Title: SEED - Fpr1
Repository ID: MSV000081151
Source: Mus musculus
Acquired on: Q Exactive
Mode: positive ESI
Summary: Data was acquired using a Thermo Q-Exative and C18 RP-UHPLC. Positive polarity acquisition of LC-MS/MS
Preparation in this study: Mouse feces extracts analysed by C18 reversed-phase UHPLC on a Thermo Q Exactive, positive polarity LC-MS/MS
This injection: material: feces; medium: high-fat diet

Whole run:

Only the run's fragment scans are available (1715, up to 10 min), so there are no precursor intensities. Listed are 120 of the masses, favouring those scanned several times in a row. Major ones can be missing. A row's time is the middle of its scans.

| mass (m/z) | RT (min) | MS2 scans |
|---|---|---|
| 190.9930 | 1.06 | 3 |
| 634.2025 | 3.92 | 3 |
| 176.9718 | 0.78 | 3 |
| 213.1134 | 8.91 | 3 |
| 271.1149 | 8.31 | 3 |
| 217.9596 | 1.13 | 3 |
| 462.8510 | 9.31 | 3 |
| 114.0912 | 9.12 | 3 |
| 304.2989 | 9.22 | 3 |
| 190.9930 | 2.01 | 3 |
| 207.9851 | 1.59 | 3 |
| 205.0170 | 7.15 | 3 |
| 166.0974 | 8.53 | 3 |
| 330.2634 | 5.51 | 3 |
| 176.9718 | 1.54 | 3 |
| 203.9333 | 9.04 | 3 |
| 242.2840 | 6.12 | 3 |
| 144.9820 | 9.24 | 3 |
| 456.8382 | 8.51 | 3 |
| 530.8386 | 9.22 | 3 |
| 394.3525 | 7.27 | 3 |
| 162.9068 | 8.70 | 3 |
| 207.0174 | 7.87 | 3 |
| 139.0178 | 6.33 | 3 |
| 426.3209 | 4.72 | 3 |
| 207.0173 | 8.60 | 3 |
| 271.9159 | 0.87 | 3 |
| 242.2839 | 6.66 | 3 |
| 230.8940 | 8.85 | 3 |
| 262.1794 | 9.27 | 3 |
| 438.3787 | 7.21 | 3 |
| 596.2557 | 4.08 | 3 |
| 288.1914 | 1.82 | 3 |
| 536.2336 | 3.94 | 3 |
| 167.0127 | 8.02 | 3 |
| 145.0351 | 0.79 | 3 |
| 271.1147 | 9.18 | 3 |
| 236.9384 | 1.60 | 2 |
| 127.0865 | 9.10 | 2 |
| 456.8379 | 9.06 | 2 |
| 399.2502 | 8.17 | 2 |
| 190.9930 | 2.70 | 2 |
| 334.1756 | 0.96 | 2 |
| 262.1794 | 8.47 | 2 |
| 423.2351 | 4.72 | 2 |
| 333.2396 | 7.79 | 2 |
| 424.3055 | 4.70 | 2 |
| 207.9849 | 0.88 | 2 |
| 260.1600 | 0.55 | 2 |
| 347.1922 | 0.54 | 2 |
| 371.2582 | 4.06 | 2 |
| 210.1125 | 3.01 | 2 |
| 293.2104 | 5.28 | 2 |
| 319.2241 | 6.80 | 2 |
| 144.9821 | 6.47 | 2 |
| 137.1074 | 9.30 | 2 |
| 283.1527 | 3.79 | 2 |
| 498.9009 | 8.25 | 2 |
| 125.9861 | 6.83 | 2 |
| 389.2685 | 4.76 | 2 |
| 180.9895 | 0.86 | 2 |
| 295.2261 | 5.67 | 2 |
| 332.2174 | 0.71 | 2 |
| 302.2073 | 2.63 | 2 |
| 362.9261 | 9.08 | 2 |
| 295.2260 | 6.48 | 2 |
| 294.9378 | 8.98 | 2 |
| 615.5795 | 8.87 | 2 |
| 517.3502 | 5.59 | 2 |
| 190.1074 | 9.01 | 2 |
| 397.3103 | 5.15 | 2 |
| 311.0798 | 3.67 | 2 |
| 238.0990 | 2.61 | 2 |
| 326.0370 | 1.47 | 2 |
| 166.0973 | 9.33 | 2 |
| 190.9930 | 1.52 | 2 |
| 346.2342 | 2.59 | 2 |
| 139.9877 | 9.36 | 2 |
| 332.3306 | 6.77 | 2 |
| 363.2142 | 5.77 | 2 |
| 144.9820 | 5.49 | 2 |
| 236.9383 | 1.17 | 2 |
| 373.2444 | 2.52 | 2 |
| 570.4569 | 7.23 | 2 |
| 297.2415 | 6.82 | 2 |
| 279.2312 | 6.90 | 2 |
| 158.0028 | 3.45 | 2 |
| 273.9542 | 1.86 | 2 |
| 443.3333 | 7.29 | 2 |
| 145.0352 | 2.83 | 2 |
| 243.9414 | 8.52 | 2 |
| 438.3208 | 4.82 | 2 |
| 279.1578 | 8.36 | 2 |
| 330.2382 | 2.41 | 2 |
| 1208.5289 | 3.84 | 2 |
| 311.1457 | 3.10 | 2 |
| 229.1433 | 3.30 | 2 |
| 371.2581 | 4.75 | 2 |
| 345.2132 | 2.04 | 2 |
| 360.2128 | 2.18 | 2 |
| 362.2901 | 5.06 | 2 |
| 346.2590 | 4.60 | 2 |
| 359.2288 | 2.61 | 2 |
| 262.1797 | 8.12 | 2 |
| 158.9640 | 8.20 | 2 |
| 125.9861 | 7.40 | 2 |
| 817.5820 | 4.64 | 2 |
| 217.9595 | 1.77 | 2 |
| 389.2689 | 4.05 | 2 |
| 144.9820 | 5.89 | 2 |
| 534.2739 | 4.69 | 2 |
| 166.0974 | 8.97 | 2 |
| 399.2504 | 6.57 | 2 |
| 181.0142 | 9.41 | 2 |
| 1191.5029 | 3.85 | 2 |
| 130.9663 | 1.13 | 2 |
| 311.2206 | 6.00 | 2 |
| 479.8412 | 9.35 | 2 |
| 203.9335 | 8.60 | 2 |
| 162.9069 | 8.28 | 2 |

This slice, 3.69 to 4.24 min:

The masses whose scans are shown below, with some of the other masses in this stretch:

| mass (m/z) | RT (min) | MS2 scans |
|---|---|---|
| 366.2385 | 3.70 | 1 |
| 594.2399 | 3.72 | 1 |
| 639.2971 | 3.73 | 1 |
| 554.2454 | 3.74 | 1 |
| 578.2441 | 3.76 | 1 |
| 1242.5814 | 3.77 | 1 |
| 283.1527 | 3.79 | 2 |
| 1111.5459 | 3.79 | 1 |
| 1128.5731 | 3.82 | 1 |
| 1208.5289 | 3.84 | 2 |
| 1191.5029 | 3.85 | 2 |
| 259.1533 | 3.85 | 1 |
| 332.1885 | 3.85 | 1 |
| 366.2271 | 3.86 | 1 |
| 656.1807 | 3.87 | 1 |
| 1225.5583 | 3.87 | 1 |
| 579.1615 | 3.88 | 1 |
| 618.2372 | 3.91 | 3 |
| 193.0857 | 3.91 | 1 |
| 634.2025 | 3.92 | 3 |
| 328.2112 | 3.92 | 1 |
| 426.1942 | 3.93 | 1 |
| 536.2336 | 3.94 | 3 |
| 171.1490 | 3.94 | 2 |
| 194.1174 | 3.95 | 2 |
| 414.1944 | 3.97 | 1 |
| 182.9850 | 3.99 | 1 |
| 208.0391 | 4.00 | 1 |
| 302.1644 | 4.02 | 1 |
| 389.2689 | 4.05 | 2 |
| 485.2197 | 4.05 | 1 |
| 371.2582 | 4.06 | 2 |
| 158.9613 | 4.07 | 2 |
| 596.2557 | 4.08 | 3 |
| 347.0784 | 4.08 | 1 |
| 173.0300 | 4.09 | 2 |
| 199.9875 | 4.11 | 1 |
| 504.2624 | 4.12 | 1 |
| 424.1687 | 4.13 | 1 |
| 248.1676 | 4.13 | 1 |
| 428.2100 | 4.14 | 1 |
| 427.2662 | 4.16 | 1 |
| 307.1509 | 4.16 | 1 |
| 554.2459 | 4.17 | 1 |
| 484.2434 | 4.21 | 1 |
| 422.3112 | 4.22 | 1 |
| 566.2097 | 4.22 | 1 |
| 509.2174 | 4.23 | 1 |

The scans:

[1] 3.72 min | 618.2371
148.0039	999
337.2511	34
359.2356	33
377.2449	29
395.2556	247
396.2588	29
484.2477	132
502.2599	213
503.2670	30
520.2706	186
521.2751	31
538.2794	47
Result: [M+Na]+ of C26H45NO10S2; a weak lead is 3-Sulfocholyltaurine, CC(CCC(=O)NCCS(=O)(=O)O)C1CCC2C3C(O)CC4CC(OS(=O)(=O)O)CCC4(C)C3CC(O)C12C or something close to it. Estimated probability 0.52. Likely class: Steroids and steroid derivatives.
Assigned peaks:
  502.2599 = C25H42O8S+•
  520.2706 = C26H43NNaO6S+ (H2O4S lost)
  538.2794 = C26H45NNaO7S+ (SO3 lost)
Possible structures for C26H45NO10S2 [M+Na]+ (probability):
  3-Sulfocholyltaurine, CC(CCC(=O)NCCS(=O)(=O)O)C1CCC2C3C(O)CC4CC(OS(=O)(=O)O)CCC4(C)C3CC(O)C12C, p=14%
  CC(CCC(=O)NCCS(=O)(=O)O)C1CCC2C3C(OS(=O)(=O)O)CC4CC(O)CCC4(C)C3CC(O)C12C, p=9%
  CC(CCC(=O)NCCS(=O)(=O)O)C1CCC2C3C(OS(=O)(=O)O)C(O)C4CC(O)CCC4(C)C3CCC12C, p=7%
  other, p=70%

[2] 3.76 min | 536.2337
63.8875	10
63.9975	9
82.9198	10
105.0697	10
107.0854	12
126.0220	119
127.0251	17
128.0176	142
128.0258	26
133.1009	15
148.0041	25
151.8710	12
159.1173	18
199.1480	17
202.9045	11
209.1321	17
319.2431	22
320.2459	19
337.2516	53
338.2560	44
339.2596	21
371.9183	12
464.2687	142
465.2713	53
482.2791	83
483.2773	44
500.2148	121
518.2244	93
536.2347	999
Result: Neutral losses: H2O to 518.2244. Low-mass fragments fit 159.1173 C12H15+, 133.1009 C10H13+, 107.0854 C8H11+, 105.0697 C8H9+. Formula: undetermined. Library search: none.

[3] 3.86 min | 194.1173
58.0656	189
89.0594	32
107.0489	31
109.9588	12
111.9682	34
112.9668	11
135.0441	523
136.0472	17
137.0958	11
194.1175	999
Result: [M]+ of C11H16NO2; best candidate, uncertain: (4-carboxyphenyl)methyl-trimethylazanium, C[N+](C)(C)Cc1ccc(C(=O)O)cc1. Estimated probability 0.58.
Assigned peaks:
  58.0656 = C3H8N+ (C8H8O2 lost)
  107.0489 = C7H7O+ (C4H9NO lost)
  135.0441 = C8H7O2+ (C3H9N lost)
  194.1175 = C11H16NO2+ (precursor)
Possible structures for C11H16NO2 [M]+ (probability):
  (4-carboxyphenyl)methyl-trimethylazanium, C[N+](C)(C)Cc1ccc(C(=O)O)cc1, p=58%
  (3-carboxyphenyl)methyl-trimethylazanium, C[N+](C)(C)Cc1cccc(C(=O)O)c1, p=6%
  other, p=36%

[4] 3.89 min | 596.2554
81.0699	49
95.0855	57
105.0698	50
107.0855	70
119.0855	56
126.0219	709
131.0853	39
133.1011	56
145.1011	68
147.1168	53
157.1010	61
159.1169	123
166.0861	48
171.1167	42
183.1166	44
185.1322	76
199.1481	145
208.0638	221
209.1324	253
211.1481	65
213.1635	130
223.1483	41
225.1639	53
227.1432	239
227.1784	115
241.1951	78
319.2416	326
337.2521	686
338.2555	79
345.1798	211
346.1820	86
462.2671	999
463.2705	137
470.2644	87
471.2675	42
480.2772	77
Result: The ion is C26H46NO10S2+. Estimated probability 0.97.
Assigned peaks:
  81.0699 = C6H9+
  95.0855 = C7H11+
  105.0698 = C8H9+
  107.0855 = C8H11+
  119.0855 = C9H11+
  126.0219 = C2H8NO3S+
  133.1011 = C10H13+
  145.1011 = C11H13+
  147.1168 = C11H15+
  157.1010 = C12H13+
  159.1169 = C12H15+
  166.0861 = C9H12NO2+
  171.1167 = C13H15+
  183.1166 = C14H15+
  185.1322 = C14H17+
  199.1481 = C15H19+
  208.0638 = C7H14NO4S+
  209.1324 = C16H17+
  211.1481 = C16H19+
  213.1635 = C16H21+
  223.1483 = C17H19+
  225.1639 = C17H21+
  227.1432 = C16H19O+
  241.1951 = C18H25+
  319.2416 = C24H31+
  337.2521 = C24H33O+

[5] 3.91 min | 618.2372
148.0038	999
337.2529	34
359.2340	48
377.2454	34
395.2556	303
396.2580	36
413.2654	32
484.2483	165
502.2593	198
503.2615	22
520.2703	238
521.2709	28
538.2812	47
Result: [M+Na]+ of C26H45NO10S2; a weak lead is 3-Sulfocholyltaurine, CC(CCC(=O)NCCS(=O)(=O)O)C1CCC2C3C(O)CC4CC(OS(=O)(=O)O)CCC4(C)C3CC(O)C12C or something close to it. Estimated probability 0.52. Likely class: Steroids and steroid derivatives.
Assigned peaks:
  502.2593 = C25H42O8S+•
  520.2703 = C26H43NNaO6S+ (H2O4S lost)
  538.2812 = C26H45NNaO7S+ (SO3 lost)
Possible structures for C26H45NO10S2 [M+Na]+ (probability):
  3-Sulfocholyltaurine, CC(CCC(=O)NCCS(=O)(=O)O)C1CCC2C3C(O)CC4CC(OS(=O)(=O)O)CCC4(C)C3CC(O)C12C, p=14%
  CC(CCC(=O)NCCS(=O)(=O)O)C1CCC2C3C(OS(=O)(=O)O)CC4CC(O)CCC4(C)C3CC(O)C12C, p=9%
  CC(CCC(=O)NCCS(=O)(=O)O)C1CCC2C3C(OS(=O)(=O)O)C(O)C4CC(O)CCC4(C)C3CCC12C, p=7%
  other, p=70%

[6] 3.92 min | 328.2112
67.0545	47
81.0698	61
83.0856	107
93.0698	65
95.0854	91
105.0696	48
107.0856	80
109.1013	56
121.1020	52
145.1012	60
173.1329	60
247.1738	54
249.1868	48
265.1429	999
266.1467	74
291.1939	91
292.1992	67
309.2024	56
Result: Ion formula probably C17H30NO5+. The call may need more than this one scan. Estimated probability 0.65.
Assigned peaks:
  67.0545 = C5H7+
  81.0698 = C6H9+
  83.0856 = C6H11+
  93.0698 = C7H9+
  95.0854 = C7H11+
  105.0696 = C8H9+
  107.0856 = C8H11+
  109.1013 = C8H13+
  121.1020 = C9H13+
  145.1012 = C11H13+
  173.1329 = C13H17+
  265.1429 = C15H21O4+

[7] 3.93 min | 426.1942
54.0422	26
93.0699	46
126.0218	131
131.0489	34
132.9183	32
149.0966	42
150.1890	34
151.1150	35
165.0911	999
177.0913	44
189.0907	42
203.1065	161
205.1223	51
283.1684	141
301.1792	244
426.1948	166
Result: C21H32NO6S+; most likely C21H31NO6S as [M+H]+. No structure assigned. Estimated probability 0.79.
Assigned peaks:
  93.0699 = C7H9+
  126.0218 = C2H8NO3S+
  149.0966 = C10H13O+
  165.0911 = C10H13O2+
  177.0913 = C11H13O2+
  189.0907 = C12H13O2+
  203.1065 = C13H15O2+
  205.1223 = C13H17O2+
  283.1684 = C19H23O2+
  301.1792 = C19H25O3+ (C2H7NO3S lost)
  426.1948 = C21H32NO6S+ (precursor)

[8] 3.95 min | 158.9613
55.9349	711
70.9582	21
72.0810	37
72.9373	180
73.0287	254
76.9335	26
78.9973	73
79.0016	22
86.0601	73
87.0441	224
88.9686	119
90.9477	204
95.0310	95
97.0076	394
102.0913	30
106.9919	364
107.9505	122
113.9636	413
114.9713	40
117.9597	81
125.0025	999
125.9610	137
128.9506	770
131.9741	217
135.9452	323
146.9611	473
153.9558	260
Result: Reads as salt cluster ion. Estimated probability 0.80.

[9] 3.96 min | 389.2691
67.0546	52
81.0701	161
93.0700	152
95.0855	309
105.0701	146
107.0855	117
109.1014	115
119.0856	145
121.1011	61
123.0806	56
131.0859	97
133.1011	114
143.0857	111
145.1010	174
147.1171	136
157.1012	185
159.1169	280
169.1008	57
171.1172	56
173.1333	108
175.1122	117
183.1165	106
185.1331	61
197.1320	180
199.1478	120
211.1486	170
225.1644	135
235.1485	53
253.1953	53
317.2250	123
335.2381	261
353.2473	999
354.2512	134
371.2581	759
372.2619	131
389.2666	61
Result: The ion is C24H37O4+. Estimated probability 1.00. Likely class: Steroids and steroid derivatives.
Assigned peaks:
  67.0546 = C5H7+
  81.0701 = C6H9+
  93.0700 = C7H9+
  95.0855 = C7H11+
  105.0701 = C8H9+
  107.0855 = C8H11+
  109.1014 = C8H13+
  119.0856 = C9H11+
  121.1011 = C9H13+
  123.0806 = C8H11O+
  131.0859 = C10H11+
  133.1011 = C10H13+
  143.0857 = C11H11+
  145.1010 = C11H13+
  147.1171 = C11H15+
  157.1012 = C12H13+
  159.1169 = C12H15+
  169.1008 = C13H13+
  171.1172 = C13H15+
  173.1333 = C13H17+
  175.1122 = C12H15O+
  183.1165 = C14H15+
  185.1331 = C14H17+
  197.1320 = C15H17+ (C9H20O4 lost)
  199.1478 = C15H19+ (C9H18O4 lost)
  211.1486 = C16H19+ (C8H18O4 lost)
  225.1644 = C17H21+ (C7H16O4 lost)
  253.1953 = C19H25+ (C5H12O4 lost)
  317.2250 = C24H29+
  335.2381 = C24H31O+ (3 H2O lost)
  353.2473 = C24H33O2+ (2 H2O lost)
  371.2581 = C24H35O3+ (H2O lost)
  389.2666 = C24H37O4+ (precursor)

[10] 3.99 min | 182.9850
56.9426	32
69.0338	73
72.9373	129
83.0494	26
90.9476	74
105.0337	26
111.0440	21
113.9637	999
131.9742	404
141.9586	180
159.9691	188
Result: Reads as inorganic or metal-containing ion. Estimated probability 0.80.

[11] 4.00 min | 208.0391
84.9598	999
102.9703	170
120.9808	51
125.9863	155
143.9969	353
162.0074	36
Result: Likely calcium adduct ion: CaC7H10N3O2+. Estimated probability 0.80.

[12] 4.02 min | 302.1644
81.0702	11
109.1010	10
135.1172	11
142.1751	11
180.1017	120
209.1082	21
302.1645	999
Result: Ion formula probably C20H20N3+.

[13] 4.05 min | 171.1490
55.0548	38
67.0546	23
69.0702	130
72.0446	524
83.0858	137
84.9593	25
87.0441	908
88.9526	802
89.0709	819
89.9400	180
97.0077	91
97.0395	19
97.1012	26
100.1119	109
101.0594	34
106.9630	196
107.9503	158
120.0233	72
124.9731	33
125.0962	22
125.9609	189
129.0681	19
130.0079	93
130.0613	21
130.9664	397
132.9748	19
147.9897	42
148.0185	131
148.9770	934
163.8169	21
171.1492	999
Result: C9H19N2O+; most likely C9H18N2O as [M+H]+. No structure assigned. Some main peaks are unassigned, so the spectrum may be mixed.

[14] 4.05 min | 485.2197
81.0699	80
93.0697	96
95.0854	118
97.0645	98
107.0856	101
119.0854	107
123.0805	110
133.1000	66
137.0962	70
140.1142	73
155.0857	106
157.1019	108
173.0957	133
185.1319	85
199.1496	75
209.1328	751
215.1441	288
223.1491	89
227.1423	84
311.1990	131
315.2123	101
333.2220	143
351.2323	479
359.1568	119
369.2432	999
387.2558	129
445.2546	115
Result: C24H37O8S+; most likely C24H36O8S as [M+H]+. No structure assigned.

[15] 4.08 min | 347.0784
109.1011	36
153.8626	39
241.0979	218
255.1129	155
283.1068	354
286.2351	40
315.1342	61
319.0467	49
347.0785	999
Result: The ion is C13H16N4NaO4S+. Another ion of the same compound would help confirm this.

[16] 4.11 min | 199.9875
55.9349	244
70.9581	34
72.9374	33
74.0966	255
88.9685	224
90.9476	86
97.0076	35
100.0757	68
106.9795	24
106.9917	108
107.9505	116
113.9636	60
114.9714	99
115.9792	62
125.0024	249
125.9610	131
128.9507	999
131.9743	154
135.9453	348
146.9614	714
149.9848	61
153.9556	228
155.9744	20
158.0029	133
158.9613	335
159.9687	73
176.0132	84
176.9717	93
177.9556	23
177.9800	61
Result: Reads as inorganic or metal-containing ion. Estimated probability 0.80.

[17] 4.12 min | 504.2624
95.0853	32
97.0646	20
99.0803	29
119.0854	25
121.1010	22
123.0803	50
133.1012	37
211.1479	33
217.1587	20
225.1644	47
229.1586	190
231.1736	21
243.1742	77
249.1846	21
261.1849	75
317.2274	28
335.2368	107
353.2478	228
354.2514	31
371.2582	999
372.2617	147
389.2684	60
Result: The ion is C24H42NO8S+.

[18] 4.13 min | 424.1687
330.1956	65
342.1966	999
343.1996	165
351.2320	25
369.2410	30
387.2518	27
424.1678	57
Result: Ranked ion formulas (unconfirmed): C23H26N3O3S+ 0.37. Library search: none.

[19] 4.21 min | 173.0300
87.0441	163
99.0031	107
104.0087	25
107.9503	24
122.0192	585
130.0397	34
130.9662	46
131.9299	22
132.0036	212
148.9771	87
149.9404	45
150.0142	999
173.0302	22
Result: Reads as inorganic or metal-containing ion. This scan alone may not settle the call. Estimated probability 0.78.

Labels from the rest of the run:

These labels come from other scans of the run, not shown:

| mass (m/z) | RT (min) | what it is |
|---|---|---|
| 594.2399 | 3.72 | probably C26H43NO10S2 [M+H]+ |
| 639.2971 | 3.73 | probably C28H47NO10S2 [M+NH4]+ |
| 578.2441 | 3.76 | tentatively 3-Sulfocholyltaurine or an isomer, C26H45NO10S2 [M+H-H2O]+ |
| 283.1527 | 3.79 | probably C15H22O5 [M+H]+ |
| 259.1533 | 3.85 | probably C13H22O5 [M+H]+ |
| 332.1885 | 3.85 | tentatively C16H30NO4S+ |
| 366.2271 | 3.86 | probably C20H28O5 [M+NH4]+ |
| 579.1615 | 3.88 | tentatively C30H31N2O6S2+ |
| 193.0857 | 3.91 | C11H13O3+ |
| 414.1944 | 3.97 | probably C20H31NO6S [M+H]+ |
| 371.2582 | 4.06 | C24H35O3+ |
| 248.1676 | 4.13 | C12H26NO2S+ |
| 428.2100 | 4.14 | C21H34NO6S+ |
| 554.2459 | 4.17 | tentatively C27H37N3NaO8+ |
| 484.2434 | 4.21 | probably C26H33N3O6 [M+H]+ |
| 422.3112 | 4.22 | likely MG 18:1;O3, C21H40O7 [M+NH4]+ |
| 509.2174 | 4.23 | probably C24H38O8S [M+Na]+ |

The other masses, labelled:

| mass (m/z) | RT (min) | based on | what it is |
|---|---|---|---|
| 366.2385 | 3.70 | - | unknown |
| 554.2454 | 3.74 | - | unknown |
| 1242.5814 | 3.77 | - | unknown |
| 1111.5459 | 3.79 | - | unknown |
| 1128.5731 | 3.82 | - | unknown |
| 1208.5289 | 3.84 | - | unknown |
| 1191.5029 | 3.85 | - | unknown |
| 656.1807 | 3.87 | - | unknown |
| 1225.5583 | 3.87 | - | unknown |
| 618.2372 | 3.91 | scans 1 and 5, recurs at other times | tentatively 3-Sulfocholyltaurine or an isomer, C26H45NO10S2 [M+Na]+ (perhaps background, or a peak's tail) |
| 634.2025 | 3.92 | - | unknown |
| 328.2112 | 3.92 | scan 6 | tentatively C17H30NO5+ |
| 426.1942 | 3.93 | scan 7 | probably C21H31NO6S [M+H]+ |
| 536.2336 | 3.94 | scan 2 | unknown |
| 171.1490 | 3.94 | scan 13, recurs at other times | probably C9H18N2O [M+H]+ (the spectrum may be mixed) (perhaps background, or a peak's tail) |
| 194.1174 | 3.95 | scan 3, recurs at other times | tentatively (4-carboxyphenyl)methyl-trimethylazanium, C11H16NO2 [M]+, usually a lab contaminant (perhaps background, or a peak's tail) |
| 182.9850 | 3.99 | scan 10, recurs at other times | probably an inorganic or metal-containing ion (perhaps background, or a peak's tail) |
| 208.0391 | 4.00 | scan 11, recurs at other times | probably a calcium adduct ion (perhaps background, or a peak's tail) |
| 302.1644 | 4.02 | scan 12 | tentatively C20H20N3+ |
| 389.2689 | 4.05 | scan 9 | C24H37O4+ |
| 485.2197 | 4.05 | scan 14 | probably C24H36O8S [M+H]+ |
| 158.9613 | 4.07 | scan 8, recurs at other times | probably a salt cluster ion (perhaps background, or a peak's tail) |
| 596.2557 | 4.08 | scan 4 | C26H46NO10S2+ |
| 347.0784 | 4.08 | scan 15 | probably C13H16N4NaO4S+ |
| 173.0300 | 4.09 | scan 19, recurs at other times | probably an inorganic or metal-containing ion (perhaps background, or a peak's tail) |
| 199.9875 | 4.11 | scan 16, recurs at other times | probably an inorganic or metal-containing ion (perhaps background, or a peak's tail) |
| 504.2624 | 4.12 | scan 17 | probably C24H42NO8S+ |
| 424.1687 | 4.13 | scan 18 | unknown |
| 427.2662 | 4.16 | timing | probably [M+Na]+ of the molecule that gives 422.3112 (likely MG 18:1;O3) |
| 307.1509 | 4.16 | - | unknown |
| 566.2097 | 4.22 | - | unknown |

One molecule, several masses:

- At 4.22 min, 2 masses probably come from one molecule, likely MG 18:1;O3 (C21H40O7): 422.3112 [M+NH4]+ and 427.2662 [M+Na]+.